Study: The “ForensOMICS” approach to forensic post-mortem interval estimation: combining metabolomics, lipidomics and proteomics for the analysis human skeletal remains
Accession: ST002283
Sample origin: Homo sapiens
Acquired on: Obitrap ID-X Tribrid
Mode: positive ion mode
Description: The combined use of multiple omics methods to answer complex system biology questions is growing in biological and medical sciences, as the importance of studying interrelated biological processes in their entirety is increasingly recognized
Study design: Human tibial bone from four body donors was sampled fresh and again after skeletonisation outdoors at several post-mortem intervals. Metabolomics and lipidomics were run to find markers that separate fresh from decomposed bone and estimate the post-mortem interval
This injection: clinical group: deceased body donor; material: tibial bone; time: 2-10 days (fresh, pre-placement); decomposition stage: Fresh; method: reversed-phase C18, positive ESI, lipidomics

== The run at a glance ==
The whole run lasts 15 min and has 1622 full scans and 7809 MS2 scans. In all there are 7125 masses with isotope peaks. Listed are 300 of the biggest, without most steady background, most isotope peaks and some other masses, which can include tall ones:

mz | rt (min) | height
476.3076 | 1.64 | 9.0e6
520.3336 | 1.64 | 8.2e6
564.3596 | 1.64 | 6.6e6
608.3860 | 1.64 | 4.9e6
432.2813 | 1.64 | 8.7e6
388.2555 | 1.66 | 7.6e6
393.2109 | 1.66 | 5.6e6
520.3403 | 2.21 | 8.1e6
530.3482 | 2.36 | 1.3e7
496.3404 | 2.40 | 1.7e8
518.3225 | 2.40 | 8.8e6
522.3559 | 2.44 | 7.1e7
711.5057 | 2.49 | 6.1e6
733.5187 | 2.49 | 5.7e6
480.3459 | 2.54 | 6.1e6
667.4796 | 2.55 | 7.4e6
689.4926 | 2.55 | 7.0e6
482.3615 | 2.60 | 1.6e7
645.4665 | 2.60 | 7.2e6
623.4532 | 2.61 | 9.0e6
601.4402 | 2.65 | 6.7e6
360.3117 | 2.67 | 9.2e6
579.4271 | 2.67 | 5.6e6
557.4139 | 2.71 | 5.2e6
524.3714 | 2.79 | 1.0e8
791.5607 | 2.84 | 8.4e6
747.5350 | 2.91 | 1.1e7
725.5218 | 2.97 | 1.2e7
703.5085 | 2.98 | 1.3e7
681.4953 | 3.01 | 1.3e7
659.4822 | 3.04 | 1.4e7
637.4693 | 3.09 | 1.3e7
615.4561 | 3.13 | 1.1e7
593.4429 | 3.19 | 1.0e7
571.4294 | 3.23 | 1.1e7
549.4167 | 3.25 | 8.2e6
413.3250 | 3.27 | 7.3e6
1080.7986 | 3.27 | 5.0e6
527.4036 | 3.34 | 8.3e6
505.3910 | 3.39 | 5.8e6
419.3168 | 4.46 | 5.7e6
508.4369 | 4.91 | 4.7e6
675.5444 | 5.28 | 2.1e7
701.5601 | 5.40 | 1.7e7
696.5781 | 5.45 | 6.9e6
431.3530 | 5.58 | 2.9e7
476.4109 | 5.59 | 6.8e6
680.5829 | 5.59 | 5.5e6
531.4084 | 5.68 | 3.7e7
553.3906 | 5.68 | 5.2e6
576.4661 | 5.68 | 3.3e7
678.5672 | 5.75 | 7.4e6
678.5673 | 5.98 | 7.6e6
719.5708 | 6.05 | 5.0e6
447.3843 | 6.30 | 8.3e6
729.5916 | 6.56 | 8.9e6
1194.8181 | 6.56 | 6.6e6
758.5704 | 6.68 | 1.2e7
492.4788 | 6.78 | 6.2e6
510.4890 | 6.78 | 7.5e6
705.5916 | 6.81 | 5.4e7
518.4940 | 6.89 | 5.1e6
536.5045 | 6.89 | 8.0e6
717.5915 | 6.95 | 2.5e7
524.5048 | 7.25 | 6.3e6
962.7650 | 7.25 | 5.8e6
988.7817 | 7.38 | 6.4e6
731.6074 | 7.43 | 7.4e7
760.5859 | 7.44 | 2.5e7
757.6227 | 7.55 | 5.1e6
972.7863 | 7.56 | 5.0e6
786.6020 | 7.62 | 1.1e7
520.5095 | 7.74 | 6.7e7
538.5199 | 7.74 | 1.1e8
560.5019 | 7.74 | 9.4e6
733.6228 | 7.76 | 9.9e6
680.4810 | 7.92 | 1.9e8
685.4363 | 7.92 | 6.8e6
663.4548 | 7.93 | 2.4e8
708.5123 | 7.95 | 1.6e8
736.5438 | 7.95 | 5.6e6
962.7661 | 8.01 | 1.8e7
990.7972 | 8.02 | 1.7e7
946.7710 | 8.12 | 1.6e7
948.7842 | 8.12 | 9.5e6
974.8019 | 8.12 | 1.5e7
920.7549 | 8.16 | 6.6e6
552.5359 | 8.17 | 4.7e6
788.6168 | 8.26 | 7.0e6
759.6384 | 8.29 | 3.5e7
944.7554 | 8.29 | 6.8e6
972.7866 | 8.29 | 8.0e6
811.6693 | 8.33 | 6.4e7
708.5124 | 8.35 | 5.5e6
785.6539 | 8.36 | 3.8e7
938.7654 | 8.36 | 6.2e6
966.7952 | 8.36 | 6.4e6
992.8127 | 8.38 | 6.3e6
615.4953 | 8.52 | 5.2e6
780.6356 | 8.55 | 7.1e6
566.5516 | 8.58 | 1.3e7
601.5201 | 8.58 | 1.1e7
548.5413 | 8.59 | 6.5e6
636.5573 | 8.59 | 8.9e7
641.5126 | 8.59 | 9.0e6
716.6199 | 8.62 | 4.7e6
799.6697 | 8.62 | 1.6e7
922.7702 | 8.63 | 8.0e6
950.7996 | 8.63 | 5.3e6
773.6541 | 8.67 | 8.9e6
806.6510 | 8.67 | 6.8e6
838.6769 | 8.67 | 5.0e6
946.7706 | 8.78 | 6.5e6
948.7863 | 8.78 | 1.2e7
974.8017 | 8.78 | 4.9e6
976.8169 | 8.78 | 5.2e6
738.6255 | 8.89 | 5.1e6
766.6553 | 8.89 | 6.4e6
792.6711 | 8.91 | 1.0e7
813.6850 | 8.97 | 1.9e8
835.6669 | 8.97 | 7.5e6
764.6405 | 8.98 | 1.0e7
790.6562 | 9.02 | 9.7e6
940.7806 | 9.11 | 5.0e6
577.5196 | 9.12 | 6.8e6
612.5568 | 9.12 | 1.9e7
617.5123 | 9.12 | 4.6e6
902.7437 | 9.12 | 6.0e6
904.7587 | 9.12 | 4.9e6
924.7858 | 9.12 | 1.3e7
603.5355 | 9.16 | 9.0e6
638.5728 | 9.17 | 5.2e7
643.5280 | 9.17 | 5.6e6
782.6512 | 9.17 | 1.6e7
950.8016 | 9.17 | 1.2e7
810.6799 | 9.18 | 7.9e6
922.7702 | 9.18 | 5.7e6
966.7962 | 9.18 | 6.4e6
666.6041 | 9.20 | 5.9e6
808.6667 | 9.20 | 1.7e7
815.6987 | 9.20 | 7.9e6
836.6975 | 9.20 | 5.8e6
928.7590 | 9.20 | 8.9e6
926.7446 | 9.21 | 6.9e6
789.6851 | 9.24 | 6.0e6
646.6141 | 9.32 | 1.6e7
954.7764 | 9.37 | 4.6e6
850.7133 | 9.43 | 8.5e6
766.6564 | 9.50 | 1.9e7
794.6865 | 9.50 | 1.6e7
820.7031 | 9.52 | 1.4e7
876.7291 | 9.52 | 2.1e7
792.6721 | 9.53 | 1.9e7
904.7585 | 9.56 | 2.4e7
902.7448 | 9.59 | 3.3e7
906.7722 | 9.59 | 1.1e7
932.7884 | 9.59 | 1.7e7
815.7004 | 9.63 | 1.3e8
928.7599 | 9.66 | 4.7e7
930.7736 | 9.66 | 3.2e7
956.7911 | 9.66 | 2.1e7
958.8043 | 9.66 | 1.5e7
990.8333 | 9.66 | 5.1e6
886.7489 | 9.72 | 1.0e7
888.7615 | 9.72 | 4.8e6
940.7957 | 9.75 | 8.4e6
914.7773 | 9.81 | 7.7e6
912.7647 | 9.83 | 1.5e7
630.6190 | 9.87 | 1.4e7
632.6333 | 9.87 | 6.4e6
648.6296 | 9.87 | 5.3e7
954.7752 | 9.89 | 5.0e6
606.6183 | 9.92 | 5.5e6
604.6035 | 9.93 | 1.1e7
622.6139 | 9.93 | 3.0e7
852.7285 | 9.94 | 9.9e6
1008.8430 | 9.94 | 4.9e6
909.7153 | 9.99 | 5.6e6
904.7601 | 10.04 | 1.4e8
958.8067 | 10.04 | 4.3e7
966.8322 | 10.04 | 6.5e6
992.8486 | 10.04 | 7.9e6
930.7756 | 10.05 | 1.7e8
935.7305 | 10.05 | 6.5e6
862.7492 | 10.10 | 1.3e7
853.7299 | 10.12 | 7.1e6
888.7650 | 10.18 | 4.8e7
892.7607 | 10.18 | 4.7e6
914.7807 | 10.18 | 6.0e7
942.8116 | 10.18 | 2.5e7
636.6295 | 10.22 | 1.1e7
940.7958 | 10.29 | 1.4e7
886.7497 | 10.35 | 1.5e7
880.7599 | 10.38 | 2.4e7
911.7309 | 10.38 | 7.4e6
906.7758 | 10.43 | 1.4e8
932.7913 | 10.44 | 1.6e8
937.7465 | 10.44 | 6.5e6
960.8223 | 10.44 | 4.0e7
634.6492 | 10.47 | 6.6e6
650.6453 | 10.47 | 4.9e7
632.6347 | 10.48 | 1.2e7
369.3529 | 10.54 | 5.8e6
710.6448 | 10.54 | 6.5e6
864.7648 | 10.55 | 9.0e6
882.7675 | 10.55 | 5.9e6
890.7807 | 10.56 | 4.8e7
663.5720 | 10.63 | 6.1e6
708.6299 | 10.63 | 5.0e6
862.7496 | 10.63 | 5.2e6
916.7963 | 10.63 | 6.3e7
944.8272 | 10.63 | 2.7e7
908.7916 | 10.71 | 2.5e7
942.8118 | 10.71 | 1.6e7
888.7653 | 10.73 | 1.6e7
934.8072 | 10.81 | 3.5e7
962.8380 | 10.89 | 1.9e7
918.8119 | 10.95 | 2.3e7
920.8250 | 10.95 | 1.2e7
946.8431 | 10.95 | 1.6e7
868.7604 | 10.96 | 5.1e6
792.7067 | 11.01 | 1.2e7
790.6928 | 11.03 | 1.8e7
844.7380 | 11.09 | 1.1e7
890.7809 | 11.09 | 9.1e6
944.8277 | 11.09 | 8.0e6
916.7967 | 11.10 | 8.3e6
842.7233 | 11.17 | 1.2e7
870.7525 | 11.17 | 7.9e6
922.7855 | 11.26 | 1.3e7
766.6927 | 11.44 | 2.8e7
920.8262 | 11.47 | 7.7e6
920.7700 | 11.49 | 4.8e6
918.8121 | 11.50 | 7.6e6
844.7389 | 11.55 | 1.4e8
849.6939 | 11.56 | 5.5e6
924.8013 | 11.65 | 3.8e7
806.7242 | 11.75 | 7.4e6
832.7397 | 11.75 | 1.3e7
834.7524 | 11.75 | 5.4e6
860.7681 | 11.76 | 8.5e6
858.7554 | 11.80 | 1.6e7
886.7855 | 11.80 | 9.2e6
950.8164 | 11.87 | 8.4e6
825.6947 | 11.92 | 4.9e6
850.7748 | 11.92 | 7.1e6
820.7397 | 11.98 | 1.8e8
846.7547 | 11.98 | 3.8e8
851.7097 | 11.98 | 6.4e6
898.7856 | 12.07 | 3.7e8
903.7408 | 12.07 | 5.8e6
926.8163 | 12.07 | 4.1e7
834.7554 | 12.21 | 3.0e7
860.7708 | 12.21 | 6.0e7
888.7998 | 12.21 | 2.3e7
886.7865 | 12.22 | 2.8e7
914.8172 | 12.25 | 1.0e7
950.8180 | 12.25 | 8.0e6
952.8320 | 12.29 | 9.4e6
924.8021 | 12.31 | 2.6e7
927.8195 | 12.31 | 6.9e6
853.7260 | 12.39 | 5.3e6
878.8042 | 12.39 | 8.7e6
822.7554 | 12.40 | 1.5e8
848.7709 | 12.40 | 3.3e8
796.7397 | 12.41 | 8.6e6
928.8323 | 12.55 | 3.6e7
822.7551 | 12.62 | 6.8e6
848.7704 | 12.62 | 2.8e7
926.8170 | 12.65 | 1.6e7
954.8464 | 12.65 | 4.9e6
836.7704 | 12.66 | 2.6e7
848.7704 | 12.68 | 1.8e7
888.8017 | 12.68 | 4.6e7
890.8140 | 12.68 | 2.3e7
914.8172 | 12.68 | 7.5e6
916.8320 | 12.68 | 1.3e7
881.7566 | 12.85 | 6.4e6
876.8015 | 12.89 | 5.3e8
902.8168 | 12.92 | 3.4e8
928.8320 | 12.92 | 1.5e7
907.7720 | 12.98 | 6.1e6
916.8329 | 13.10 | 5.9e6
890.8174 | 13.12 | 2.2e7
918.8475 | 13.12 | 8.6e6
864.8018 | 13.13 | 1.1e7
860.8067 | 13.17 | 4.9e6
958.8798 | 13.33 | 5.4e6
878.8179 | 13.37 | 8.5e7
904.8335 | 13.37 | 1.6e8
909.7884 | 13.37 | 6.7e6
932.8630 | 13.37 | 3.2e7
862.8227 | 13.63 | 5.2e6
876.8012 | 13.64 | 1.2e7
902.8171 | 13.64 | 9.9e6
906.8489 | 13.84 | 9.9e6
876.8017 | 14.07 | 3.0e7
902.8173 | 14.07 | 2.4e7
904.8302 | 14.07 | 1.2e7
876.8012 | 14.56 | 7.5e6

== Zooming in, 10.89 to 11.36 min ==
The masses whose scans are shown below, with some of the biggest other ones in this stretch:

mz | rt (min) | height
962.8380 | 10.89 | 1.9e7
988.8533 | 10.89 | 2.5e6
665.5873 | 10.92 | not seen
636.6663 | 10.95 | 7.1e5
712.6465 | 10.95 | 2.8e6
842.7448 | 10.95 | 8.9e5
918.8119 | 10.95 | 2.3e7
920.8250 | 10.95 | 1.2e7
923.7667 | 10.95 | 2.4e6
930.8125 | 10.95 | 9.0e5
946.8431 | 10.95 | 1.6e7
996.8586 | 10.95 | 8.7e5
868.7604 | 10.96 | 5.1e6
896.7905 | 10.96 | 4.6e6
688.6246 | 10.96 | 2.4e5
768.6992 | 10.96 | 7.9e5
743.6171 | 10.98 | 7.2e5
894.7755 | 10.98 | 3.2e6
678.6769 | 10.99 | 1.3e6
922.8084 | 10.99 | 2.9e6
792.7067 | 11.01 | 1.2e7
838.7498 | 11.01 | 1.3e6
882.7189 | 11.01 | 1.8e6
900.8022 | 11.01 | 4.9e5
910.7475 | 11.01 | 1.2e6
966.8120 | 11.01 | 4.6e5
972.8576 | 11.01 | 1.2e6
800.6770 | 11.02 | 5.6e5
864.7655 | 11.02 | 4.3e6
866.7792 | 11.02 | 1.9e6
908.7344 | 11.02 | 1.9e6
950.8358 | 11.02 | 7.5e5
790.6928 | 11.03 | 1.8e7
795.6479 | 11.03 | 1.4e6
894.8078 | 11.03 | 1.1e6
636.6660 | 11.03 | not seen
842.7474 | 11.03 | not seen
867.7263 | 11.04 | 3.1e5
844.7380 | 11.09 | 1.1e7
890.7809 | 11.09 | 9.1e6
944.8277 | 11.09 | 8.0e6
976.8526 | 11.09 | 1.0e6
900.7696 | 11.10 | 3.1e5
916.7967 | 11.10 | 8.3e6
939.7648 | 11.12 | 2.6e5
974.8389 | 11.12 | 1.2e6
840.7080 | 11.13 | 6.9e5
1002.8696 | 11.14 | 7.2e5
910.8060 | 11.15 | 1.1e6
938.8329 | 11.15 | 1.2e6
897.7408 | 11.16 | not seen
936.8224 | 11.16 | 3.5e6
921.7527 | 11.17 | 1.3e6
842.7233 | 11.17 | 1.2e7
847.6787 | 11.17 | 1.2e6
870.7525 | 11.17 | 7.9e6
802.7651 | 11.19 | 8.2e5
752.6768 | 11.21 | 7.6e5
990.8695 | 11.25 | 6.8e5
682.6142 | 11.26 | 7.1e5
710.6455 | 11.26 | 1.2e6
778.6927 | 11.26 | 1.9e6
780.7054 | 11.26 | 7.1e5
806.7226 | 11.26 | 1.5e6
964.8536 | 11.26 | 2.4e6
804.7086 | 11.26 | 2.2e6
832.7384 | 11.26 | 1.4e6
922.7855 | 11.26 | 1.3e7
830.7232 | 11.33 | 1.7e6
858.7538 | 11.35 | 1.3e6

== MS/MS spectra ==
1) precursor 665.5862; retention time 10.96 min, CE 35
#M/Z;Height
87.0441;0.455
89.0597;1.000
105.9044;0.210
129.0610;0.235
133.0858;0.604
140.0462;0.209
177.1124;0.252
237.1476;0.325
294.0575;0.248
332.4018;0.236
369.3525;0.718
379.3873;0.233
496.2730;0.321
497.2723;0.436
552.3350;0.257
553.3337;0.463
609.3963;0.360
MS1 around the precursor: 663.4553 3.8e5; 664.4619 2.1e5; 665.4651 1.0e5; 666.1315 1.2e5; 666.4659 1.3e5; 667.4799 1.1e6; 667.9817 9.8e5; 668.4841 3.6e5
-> Ion C45H77O3+, likely [M+H]+ of C45H76O3; structure open. Confidence 0.82. Class: Steroids and steroid derivatives. This scan alone may not settle the call.
Assigned peaks:
87.0441 = C4H7O2+
140.0462 = C7H8O3+•
237.1476 = C14H21O3+
369.3525 = C27H45+

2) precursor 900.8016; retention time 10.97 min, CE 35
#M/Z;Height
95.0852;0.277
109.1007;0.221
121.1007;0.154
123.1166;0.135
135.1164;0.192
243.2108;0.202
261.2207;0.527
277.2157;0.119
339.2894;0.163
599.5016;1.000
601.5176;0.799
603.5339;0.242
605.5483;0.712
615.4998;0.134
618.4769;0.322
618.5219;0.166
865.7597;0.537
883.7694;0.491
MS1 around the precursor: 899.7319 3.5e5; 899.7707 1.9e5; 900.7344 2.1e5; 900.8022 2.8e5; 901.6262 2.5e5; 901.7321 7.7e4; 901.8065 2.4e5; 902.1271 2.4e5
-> Level 3: TG 54:4 | C57H102O6 | [M+NH4]+.
Assigned peaks:
95.0852 = C7H11+
109.1007 = C8H13+
121.1007 = C9H13+
123.1166 = C9H15+
135.1164 = C10H15+
243.2108 = C18H27+
261.2207 = C18H29O+
277.2157 = C18H29O2+
339.2894 = C21H39O3+
599.5016 = C39H67O4+
601.5176 = C39H69O4+
603.5339 = C39H71O4+
605.5483 = C39H73O4+
615.4998 = C39H67O5+
618.5219 = C39H70O5+•

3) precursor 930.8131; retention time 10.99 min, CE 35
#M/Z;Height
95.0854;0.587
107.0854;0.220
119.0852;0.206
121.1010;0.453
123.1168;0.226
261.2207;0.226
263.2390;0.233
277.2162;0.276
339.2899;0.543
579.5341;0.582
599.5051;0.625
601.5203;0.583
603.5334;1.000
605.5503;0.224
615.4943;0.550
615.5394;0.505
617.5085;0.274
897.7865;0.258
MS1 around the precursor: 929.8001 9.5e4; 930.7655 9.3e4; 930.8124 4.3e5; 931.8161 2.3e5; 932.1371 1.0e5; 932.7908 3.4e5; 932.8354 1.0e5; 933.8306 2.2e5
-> Best ion formula, uncertain: C58H108NO7+.
Assigned peaks:
95.0854 = C7H11+
107.0854 = C8H11+
119.0852 = C9H11+
121.1010 = C9H13+
123.1168 = C9H15+
261.2207 = C18H29O+
277.2162 = C18H29O2+
339.2899 = C21H39O3+
579.5341 = C37H71O4+
599.5051 = C39H67O4+
601.5203 = C39H69O4+
603.5334 = C39H71O4+
605.5503 = C39H73O4+

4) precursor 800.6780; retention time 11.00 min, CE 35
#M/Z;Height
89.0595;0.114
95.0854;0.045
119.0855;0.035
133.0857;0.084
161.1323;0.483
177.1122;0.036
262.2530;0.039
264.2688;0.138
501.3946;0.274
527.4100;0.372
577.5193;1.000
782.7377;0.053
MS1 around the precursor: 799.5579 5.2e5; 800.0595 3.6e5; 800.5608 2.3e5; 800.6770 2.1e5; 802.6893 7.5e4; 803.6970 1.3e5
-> Best ion formula, uncertain: C50H90NO6+.
Assigned peaks:
95.0854 = C7H11+
161.1323 = C12H17+
264.2688 = C18H34N+
501.3946 = C32H53O4+
527.4100 = C34H55O4+
577.5193 = C37H69O4+

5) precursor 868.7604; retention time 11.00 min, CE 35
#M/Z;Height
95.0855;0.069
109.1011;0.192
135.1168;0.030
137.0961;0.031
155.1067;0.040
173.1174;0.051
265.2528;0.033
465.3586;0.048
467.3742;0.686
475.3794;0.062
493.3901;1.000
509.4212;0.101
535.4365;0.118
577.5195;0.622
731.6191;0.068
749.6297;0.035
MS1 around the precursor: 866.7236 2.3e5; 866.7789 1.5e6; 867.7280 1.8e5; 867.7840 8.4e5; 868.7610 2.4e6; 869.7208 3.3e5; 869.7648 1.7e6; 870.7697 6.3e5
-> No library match. No formula scored well. Fragments with one fitting formula: 173.1174 C9H17O3+, 109.1011 C8H13+, 95.0855 C7H11+.

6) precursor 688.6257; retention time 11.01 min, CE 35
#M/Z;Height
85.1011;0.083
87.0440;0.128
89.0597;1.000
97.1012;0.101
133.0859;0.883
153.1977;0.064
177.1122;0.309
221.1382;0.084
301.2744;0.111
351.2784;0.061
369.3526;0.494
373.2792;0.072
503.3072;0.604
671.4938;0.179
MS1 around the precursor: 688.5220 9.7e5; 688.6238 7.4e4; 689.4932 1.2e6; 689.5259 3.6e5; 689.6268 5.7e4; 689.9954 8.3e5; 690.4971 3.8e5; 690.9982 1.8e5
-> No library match. No formula scored well. Fragments with one fitting formula: 133.0859 C6H13O3+, 97.1012 C7H13+, 89.0597 C4H9O2+, 87.0440 C4H7O2+, 85.1011 C6H13+. Commonly read as 133.0859 (polyethylene glycol unit), 89.0597 (polyethylene glycol unit), though other structures fit. The spectrum may be mixed.

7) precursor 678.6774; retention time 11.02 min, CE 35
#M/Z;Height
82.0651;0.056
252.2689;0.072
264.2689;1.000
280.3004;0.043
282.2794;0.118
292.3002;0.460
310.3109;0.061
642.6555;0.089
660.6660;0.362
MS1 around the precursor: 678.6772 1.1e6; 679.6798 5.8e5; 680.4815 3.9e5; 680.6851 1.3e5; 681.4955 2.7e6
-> [M+H]+ of Cer 44:1;O2, C44H87NO3 (rule-based lipid annotation).
Assigned peaks:
82.0651 = C5H8N+
252.2689 = C17H34N+
264.2689 = C18H34N+
280.3004 = C19H38N+
282.2794 = C18H36NO+
292.3002 = C20H38N+
310.3109 = C20H40NO+
642.6555 = C44H84NO+
660.6660 = C44H86NO2+

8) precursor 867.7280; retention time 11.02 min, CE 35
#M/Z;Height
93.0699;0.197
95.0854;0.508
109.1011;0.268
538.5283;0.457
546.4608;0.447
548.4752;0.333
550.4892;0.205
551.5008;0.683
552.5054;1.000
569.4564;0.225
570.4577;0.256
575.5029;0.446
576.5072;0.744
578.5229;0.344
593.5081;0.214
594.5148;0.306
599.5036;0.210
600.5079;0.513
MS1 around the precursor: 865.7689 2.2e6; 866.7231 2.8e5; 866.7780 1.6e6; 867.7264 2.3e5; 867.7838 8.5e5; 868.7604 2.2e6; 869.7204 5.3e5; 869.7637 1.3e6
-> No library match. No formula scored well. Fragments with one fitting formula: 109.1011 C8H13+, 95.0854 C7H11+, 93.0699 C7H9+. The spectrum may be mixed.

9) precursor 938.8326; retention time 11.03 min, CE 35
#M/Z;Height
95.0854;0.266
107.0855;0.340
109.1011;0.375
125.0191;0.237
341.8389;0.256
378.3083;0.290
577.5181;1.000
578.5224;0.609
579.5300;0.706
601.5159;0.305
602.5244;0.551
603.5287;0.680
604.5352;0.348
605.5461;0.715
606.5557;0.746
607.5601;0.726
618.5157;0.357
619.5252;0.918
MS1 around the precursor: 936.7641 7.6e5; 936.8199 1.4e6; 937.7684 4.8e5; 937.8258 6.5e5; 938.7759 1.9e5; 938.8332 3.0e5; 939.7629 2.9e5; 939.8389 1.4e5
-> Best ion formula, uncertain: C57H110NO8+. The selected precursor is its M+2 isotope peak.

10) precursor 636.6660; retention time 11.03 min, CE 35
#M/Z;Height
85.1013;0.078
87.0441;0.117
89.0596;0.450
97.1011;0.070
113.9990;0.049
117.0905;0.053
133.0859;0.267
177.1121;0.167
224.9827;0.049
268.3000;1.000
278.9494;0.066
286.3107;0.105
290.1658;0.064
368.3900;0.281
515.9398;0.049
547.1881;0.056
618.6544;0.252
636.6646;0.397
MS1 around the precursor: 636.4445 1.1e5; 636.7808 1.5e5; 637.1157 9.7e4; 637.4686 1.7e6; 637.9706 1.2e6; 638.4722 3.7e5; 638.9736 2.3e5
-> Ion C42H86NO2+, likely [M+H]+ of C42H85NO2; structure open. Confidence 0.72.
Assigned peaks:
85.1013 = C6H13+
87.0441 = C4H7O2+
97.1011 = C7H13+
117.0905 = C6H13O2+
268.3000 = C18H38N+
286.3107 = C18H40NO+
618.6544 = C42H84NO+
636.6646 = C42H86NO2+ (precursor)

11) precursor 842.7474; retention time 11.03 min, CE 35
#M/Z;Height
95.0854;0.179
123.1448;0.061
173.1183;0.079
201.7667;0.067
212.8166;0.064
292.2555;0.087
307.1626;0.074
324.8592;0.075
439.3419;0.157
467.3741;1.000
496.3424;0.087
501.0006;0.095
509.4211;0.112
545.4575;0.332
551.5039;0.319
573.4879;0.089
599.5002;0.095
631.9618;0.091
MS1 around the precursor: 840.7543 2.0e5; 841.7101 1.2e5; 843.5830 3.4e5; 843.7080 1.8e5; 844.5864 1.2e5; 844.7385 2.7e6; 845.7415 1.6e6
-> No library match. No formula scored well. Fragments with one fitting formula: 95.0854 C7H11+.

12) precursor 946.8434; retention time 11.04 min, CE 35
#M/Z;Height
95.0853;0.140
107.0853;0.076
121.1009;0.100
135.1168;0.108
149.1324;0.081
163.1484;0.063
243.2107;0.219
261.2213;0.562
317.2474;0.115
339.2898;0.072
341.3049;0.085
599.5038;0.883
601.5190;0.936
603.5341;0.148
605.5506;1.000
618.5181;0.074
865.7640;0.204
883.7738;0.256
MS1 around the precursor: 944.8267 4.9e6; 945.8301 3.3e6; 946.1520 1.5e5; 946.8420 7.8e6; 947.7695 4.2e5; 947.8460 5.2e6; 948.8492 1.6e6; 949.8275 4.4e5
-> Best ion formula, uncertain: C59H112NO7+.
Assigned peaks:
95.0853 = C7H11+
107.0853 = C8H11+
121.1009 = C9H13+
135.1168 = C10H15+
149.1324 = C11H17+
163.1484 = C12H19+
243.2107 = C18H27+
261.2213 = C18H29O+
317.2474 = C21H33O2+
339.2898 = C21H39O3+
341.3049 = C21H41O3+
601.5190 = C39H69O4+
603.5341 = C39H71O4+
605.5506 = C39H73O4+
865.7640 = C57H101O5+
883.7738 = C57H103O6+

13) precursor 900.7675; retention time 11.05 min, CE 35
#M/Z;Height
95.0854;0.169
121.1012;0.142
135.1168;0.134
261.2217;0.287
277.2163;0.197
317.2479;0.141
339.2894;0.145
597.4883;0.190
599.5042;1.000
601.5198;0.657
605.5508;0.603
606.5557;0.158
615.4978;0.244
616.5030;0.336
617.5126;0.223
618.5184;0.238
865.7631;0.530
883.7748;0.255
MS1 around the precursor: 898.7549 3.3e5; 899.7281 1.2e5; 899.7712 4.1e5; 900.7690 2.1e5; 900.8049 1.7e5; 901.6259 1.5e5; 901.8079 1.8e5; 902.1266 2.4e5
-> Best ion formula, uncertain: C54H103NNaO7+. This ion alone may not settle the call. Confidence 0.84.
Assigned peaks:
95.0854 = C7H11+
121.1012 = C9H13+
135.1168 = C10H15+
261.2217 = C18H29O+
277.2163 = C18H29O2+
317.2479 = C21H33O2+
339.2894 = C21H39O3+
601.5198 = C39H69O4+
605.5508 = C39H73O4+
615.4978 = C37H68NaO5+

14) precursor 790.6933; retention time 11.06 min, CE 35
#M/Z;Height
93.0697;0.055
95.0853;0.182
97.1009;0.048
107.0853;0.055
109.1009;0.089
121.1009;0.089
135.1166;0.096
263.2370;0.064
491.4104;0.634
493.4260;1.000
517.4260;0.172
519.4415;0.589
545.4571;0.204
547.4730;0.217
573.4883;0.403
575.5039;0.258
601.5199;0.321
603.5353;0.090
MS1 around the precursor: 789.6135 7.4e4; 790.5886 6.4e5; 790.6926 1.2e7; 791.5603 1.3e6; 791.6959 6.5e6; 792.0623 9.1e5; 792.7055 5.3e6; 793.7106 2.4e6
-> triacylglycerol; TG 46:3; C49H88O6; [M+NH4]+.
Assigned peaks:
93.0697 = C7H9+
95.0853 = C7H11+
97.1009 = C7H13+
107.0853 = C8H11+
109.1009 = C8H13+
121.1009 = C9H13+
135.1166 = C10H15+
263.2370 = C18H31O+
491.4104 = C31H55O4+
493.4260 = C31H57O4+
517.4260 = C33H57O4+
519.4415 = C33H59O4+
545.4571 = C35H61O4+
547.4730 = C35H63O4+
573.4883 = C37H65O4+
575.5039 = C37H67O4+
601.5199 = C39H69O4+
603.5353 = C39H71O4+

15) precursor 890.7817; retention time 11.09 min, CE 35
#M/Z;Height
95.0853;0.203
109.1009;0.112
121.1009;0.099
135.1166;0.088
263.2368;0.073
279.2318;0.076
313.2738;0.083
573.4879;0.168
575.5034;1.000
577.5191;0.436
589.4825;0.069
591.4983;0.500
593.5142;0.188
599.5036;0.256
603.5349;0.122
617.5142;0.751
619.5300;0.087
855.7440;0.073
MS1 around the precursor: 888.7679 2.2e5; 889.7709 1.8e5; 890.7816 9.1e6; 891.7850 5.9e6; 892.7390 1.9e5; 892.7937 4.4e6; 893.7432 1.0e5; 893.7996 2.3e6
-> Tentative: TG 52:3;O (C55H100O7, [M+NH4]+).
Assigned peaks:
263.2368 = C18H31O+
575.5034 = C37H67O4+
591.4983 = C37H67O5+
603.5349 = C39H71O4+
617.5142 = C39H69O5+
619.5300 = C39H71O5+
855.7440 = C55H99O6+

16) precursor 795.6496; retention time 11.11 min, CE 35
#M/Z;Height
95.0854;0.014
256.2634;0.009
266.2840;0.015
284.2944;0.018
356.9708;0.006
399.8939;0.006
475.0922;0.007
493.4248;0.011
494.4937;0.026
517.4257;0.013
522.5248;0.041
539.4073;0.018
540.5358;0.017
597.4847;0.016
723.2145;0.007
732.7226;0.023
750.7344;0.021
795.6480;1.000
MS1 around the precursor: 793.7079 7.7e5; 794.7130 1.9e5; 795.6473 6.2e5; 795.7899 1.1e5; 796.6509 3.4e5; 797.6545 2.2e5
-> Appears at about the same time as scan 14, and the two masses fit one molecule, C49H88O6, as [M+NH4]+ there and [M+Na]+ here. That would make the ion C49H88NaO6+.

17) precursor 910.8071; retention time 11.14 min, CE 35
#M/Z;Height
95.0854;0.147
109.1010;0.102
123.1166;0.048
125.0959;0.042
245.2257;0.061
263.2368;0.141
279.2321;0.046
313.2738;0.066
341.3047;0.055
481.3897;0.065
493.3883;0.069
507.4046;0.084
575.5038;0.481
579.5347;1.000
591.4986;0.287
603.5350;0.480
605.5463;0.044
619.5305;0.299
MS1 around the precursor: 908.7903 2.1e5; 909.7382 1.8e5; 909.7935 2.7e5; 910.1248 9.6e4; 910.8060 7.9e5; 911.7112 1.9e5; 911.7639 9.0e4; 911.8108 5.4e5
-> Best ion formula, uncertain: C55H108NO8+.

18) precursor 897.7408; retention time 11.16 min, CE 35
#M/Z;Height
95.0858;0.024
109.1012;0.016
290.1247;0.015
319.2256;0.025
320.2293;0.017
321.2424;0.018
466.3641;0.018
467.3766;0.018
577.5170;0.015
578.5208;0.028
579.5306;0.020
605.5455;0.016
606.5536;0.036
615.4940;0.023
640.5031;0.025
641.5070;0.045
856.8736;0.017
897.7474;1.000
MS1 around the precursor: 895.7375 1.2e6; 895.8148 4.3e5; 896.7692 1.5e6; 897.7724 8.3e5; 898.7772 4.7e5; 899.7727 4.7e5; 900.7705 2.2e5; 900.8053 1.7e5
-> Best ion formula, uncertain: C55H100NaO7+. The selected precursor is its M+2 isotope peak. Confidence 0.58.

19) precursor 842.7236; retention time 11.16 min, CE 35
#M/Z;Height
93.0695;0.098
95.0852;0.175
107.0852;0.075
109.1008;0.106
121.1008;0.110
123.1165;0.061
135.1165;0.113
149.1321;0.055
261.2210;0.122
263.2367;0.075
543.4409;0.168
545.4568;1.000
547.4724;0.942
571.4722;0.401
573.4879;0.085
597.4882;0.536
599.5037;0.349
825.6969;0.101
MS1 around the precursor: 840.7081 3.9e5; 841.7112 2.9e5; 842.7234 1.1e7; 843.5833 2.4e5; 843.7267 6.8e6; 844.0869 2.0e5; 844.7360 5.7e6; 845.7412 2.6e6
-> Lipid: TG 50:5 (C53H92O6, [M+NH4]+).
Assigned peaks:
93.0695 = C7H9+
95.0852 = C7H11+
107.0852 = C8H11+
109.1008 = C8H13+
121.1008 = C9H13+
123.1165 = C9H15+
135.1165 = C10H15+
149.1321 = C11H17+
261.2210 = C18H29O+
263.2367 = C18H31O+
543.4409 = C35H59O4+
545.4568 = C35H61O4+
547.4724 = C35H63O4+
571.4722 = C37H63O4+
573.4879 = C37H65O4+
597.4882 = C39H65O4+
599.5037 = C39H67O4+
825.6969 = C53H93O6+

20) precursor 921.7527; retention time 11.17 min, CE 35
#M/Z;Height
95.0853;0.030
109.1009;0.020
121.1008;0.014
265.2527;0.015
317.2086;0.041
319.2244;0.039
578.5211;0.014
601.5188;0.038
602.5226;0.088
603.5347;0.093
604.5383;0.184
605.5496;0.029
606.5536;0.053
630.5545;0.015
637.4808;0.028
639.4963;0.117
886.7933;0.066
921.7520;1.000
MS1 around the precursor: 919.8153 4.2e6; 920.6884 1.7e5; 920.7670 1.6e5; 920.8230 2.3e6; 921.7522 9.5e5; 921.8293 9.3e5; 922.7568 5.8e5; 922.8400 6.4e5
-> Best ion formula, uncertain: C57H102NaO7+. The spectrum may be mixed.
Assigned peaks:
95.0853 = C7H11+
109.1009 = C8H13+
121.1008 = C9H13+
265.2527 = C18H33O+
317.2086 = C18H30NaO3+
319.2244 = C18H32NaO3+
601.5188 = C39H69O4+
603.5347 = C39H71O4+
637.4808 = C39H66NaO5+
921.7520 = C57H102NaO7+ (precursor)

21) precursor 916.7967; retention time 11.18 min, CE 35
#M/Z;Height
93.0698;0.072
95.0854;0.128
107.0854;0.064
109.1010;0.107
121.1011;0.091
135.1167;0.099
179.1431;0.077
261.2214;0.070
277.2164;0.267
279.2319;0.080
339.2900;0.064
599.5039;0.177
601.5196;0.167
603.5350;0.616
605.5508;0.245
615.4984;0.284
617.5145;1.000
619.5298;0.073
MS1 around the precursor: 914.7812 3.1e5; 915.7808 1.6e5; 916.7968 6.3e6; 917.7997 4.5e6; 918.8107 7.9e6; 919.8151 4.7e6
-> Best ion formula, uncertain: C57H106NO7+.
Assigned peaks:
93.0698 = C7H9+
95.0854 = C7H11+
107.0854 = C8H11+
109.1010 = C8H13+
121.1011 = C9H13+
135.1167 = C10H15+
179.1431 = C12H19O+
261.2214 = C18H29O+
277.2164 = C18H29O2+
279.2319 = C18H31O2+
339.2900 = C21H39O3+
599.5039 = C39H67O4+
601.5196 = C39H69O4+
603.5350 = C39H71O4+
605.5508 = C39H73O4+
615.4984 = C39H67O5+
617.5145 = C39H69O5+
619.5298 = C39H71O5+

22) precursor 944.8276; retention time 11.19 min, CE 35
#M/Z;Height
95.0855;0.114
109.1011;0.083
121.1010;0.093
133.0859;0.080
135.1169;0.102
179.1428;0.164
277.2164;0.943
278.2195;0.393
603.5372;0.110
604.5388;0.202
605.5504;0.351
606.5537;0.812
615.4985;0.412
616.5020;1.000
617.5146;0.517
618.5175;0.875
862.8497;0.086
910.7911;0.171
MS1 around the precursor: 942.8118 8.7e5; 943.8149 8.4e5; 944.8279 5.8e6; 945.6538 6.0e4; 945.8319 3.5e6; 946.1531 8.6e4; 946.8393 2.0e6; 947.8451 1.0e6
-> Best ion formula, uncertain: C59H110NO7+.

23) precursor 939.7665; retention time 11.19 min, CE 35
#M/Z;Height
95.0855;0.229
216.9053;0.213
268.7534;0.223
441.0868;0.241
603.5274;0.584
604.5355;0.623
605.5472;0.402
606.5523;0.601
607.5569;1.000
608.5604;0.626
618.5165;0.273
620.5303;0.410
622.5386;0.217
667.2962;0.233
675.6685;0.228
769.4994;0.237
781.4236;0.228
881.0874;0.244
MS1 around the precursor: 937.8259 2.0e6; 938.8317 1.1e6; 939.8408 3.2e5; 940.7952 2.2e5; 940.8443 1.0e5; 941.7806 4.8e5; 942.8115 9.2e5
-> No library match. No formula scored well. Fragments with one fitting formula: 95.0855 C7H11+.

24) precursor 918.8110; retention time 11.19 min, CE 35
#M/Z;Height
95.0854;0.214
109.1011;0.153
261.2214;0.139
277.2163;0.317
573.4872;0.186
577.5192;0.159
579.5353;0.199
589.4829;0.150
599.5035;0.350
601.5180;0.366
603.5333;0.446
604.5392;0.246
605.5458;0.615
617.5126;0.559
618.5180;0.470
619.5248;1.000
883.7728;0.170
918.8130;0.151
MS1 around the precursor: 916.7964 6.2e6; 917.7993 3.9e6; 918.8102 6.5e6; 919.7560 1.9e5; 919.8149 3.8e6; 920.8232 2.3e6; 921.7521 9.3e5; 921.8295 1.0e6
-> Composition C57H108NO7+; not identified further. Confidence 0.90.
Assigned peaks:
95.0854 = C7H11+
109.1011 = C8H13+
261.2214 = C18H29O+
277.2163 = C18H29O2+
573.4872 = C37H65O4+
577.5192 = C37H69O4+
579.5353 = C37H71O4+
589.4829 = C37H65O5+
601.5180 = C39H69O4+
603.5333 = C39H71O4+
617.5126 = C39H69O5+
883.7728 = C57H103O6+
918.8130 = C57H108NO7+ (precursor)

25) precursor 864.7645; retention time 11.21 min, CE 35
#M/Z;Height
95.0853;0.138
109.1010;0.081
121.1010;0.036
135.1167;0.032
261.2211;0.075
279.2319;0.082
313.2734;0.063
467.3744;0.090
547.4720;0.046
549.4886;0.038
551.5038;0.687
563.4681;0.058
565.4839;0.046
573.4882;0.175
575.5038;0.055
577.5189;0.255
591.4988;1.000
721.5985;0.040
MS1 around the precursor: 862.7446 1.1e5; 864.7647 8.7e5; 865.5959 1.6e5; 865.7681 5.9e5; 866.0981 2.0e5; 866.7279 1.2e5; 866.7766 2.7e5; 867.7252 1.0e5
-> Best ion formula, uncertain: C53H102NO7+.
Assigned peaks:
95.0853 = C7H11+
109.1010 = C8H13+
261.2211 = C18H29O+
279.2319 = C18H31O2+
313.2734 = C19H37O3+
467.3744 = C28H51O5+
547.4720 = C35H63O4+
551.5038 = C35H67O4+
563.4681 = C35H63O5+
565.4839 = C35H65O5+
575.5038 = C37H67O4+
577.5189 = C37H69O4+
591.4988 = C37H67O5+

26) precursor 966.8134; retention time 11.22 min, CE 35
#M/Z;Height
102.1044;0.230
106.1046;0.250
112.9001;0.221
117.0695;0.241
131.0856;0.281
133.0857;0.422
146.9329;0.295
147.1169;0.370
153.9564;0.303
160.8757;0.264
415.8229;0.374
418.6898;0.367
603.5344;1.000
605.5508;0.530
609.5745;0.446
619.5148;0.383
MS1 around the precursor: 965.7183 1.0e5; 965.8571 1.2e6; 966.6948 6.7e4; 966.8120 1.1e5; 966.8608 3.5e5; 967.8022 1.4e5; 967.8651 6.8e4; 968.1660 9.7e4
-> Best ion formula, uncertain: C59H109NNaO7+. This ion alone may not settle the call. Confidence 0.78. The spectrum may be mixed.
Assigned peaks:
117.0695 = C9H9+
131.0856 = C10H11+
147.1169 = C11H15+
603.5344 = C39H71O4+
605.5508 = C39H73O4+

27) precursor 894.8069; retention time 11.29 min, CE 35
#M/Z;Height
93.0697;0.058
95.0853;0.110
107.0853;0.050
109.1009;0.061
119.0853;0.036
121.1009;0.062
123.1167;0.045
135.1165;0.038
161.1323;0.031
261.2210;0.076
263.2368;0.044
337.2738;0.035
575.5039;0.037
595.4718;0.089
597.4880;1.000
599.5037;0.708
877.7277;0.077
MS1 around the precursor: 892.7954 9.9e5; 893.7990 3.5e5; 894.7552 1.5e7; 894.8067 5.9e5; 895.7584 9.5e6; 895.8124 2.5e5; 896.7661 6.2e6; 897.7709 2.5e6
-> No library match. No formula scored well. Fragments with one fitting formula: 121.1009 C9H13+, 109.1009 C8H13+, 95.0853 C7H11+, 93.0697 C7H9+. The spectrum may be mixed.

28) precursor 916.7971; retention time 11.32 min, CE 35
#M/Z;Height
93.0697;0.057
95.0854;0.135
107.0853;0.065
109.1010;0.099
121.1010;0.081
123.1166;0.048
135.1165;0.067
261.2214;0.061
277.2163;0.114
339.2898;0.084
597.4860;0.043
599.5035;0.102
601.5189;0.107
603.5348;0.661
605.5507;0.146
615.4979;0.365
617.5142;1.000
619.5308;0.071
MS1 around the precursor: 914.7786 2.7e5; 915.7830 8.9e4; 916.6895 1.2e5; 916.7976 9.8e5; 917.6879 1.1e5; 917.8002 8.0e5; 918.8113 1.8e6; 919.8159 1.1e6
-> Best ion formula, uncertain: C57H106NO7+.
Assigned peaks:
93.0697 = C7H9+
95.0854 = C7H11+
107.0853 = C8H11+
109.1010 = C8H13+
121.1010 = C9H13+
123.1166 = C9H15+
135.1165 = C10H15+
261.2214 = C18H29O+
277.2163 = C18H29O2+
339.2898 = C21H39O3+
599.5035 = C39H67O4+
601.5189 = C39H69O4+
603.5348 = C39H71O4+
605.5507 = C39H73O4+
615.4979 = C39H67O5+
617.5142 = C39H69O5+
619.5308 = C39H71O5+

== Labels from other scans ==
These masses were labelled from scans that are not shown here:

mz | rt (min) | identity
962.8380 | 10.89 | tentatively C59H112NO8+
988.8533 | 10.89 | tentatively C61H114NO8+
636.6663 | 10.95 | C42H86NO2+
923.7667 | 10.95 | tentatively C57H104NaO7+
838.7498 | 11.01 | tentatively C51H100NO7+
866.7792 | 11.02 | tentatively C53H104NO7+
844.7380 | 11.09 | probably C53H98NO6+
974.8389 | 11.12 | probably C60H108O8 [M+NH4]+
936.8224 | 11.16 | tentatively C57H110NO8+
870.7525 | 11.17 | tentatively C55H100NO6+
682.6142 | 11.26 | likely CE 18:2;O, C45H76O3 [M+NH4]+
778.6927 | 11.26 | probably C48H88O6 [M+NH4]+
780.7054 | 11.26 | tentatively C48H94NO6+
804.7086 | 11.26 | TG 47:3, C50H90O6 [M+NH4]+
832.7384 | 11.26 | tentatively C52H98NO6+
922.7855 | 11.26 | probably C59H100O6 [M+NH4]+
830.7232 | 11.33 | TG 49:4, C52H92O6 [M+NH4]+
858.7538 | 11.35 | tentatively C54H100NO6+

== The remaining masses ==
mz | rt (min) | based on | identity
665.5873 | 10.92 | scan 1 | probably C45H76O3 [M+H]+ (not in the survey scan, so doubtful)
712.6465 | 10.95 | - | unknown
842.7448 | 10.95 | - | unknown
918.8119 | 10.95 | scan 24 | C57H108NO7+
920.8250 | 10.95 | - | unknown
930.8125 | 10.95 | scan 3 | tentatively C58H108NO7+
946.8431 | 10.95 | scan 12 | tentatively C59H112NO7+
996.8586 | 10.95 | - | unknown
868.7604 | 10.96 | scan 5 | unknown
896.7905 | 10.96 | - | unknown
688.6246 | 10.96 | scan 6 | unknown
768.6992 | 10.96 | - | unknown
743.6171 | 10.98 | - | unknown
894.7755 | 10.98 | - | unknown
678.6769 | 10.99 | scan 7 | Cer 44:1;O2, C44H87NO3 [M+H]+
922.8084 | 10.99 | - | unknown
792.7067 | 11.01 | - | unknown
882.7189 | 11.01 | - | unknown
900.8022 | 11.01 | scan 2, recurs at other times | TG 54:4, C57H102O6 [M+NH4]+ (perhaps background, or a peak's tail)
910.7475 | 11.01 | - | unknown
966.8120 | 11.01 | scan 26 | tentatively C59H109NNaO7+ (the spectrum may be mixed)
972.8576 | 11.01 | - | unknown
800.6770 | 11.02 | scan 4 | tentatively C50H90NO6+
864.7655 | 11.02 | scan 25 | tentatively C53H102NO7+
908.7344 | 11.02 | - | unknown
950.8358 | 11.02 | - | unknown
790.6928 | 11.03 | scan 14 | TG 46:3, C49H88O6 [M+NH4]+
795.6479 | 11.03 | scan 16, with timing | probably [M+Na]+ of the molecule that gives 790.6928 (TG 46:3)
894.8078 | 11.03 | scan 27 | unknown
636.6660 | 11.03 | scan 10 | probably C42H85NO2 [M+H]+ (not in the survey scan, so doubtful)
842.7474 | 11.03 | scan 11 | unknown
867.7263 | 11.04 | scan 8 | unknown
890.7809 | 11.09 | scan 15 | tentatively TG 52:3;O or an isomer, C55H100O7 [M+NH4]+
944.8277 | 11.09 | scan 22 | tentatively C59H110NO7+
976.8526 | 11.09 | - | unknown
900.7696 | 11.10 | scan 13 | tentatively C54H103NNaO7+
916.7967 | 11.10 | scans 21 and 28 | tentatively C57H106NO7+
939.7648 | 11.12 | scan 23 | unknown
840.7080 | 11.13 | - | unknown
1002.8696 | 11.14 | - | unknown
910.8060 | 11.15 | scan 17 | tentatively C55H108NO8+
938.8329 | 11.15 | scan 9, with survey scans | probably an isotope peak of 936.8224
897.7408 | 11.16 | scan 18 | perhaps an isotope peak of C55H100NaO7+ (not in the survey scan, so doubtful)
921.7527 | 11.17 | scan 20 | tentatively C57H102NaO7+ (the spectrum may be mixed)
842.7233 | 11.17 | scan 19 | TG 50:5, C53H92O6 [M+NH4]+
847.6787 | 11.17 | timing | probably [M+Na]+ of the molecule that gives 842.7233 (TG 50:5)
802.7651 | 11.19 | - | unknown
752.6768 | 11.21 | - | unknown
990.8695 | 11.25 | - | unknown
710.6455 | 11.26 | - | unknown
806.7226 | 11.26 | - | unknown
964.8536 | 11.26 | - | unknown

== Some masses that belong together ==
- At 11.03 min, 2 masses probably come from one molecule, TG 46:3 (C49H88O6): 790.6928 [M+NH4]+ and 795.6479 [M+Na]+.
- At 11.17 min, 2 masses probably come from one molecule, TG 50:5 (C53H92O6): 842.7233 [M+NH4]+ and 847.6787 [M+Na]+.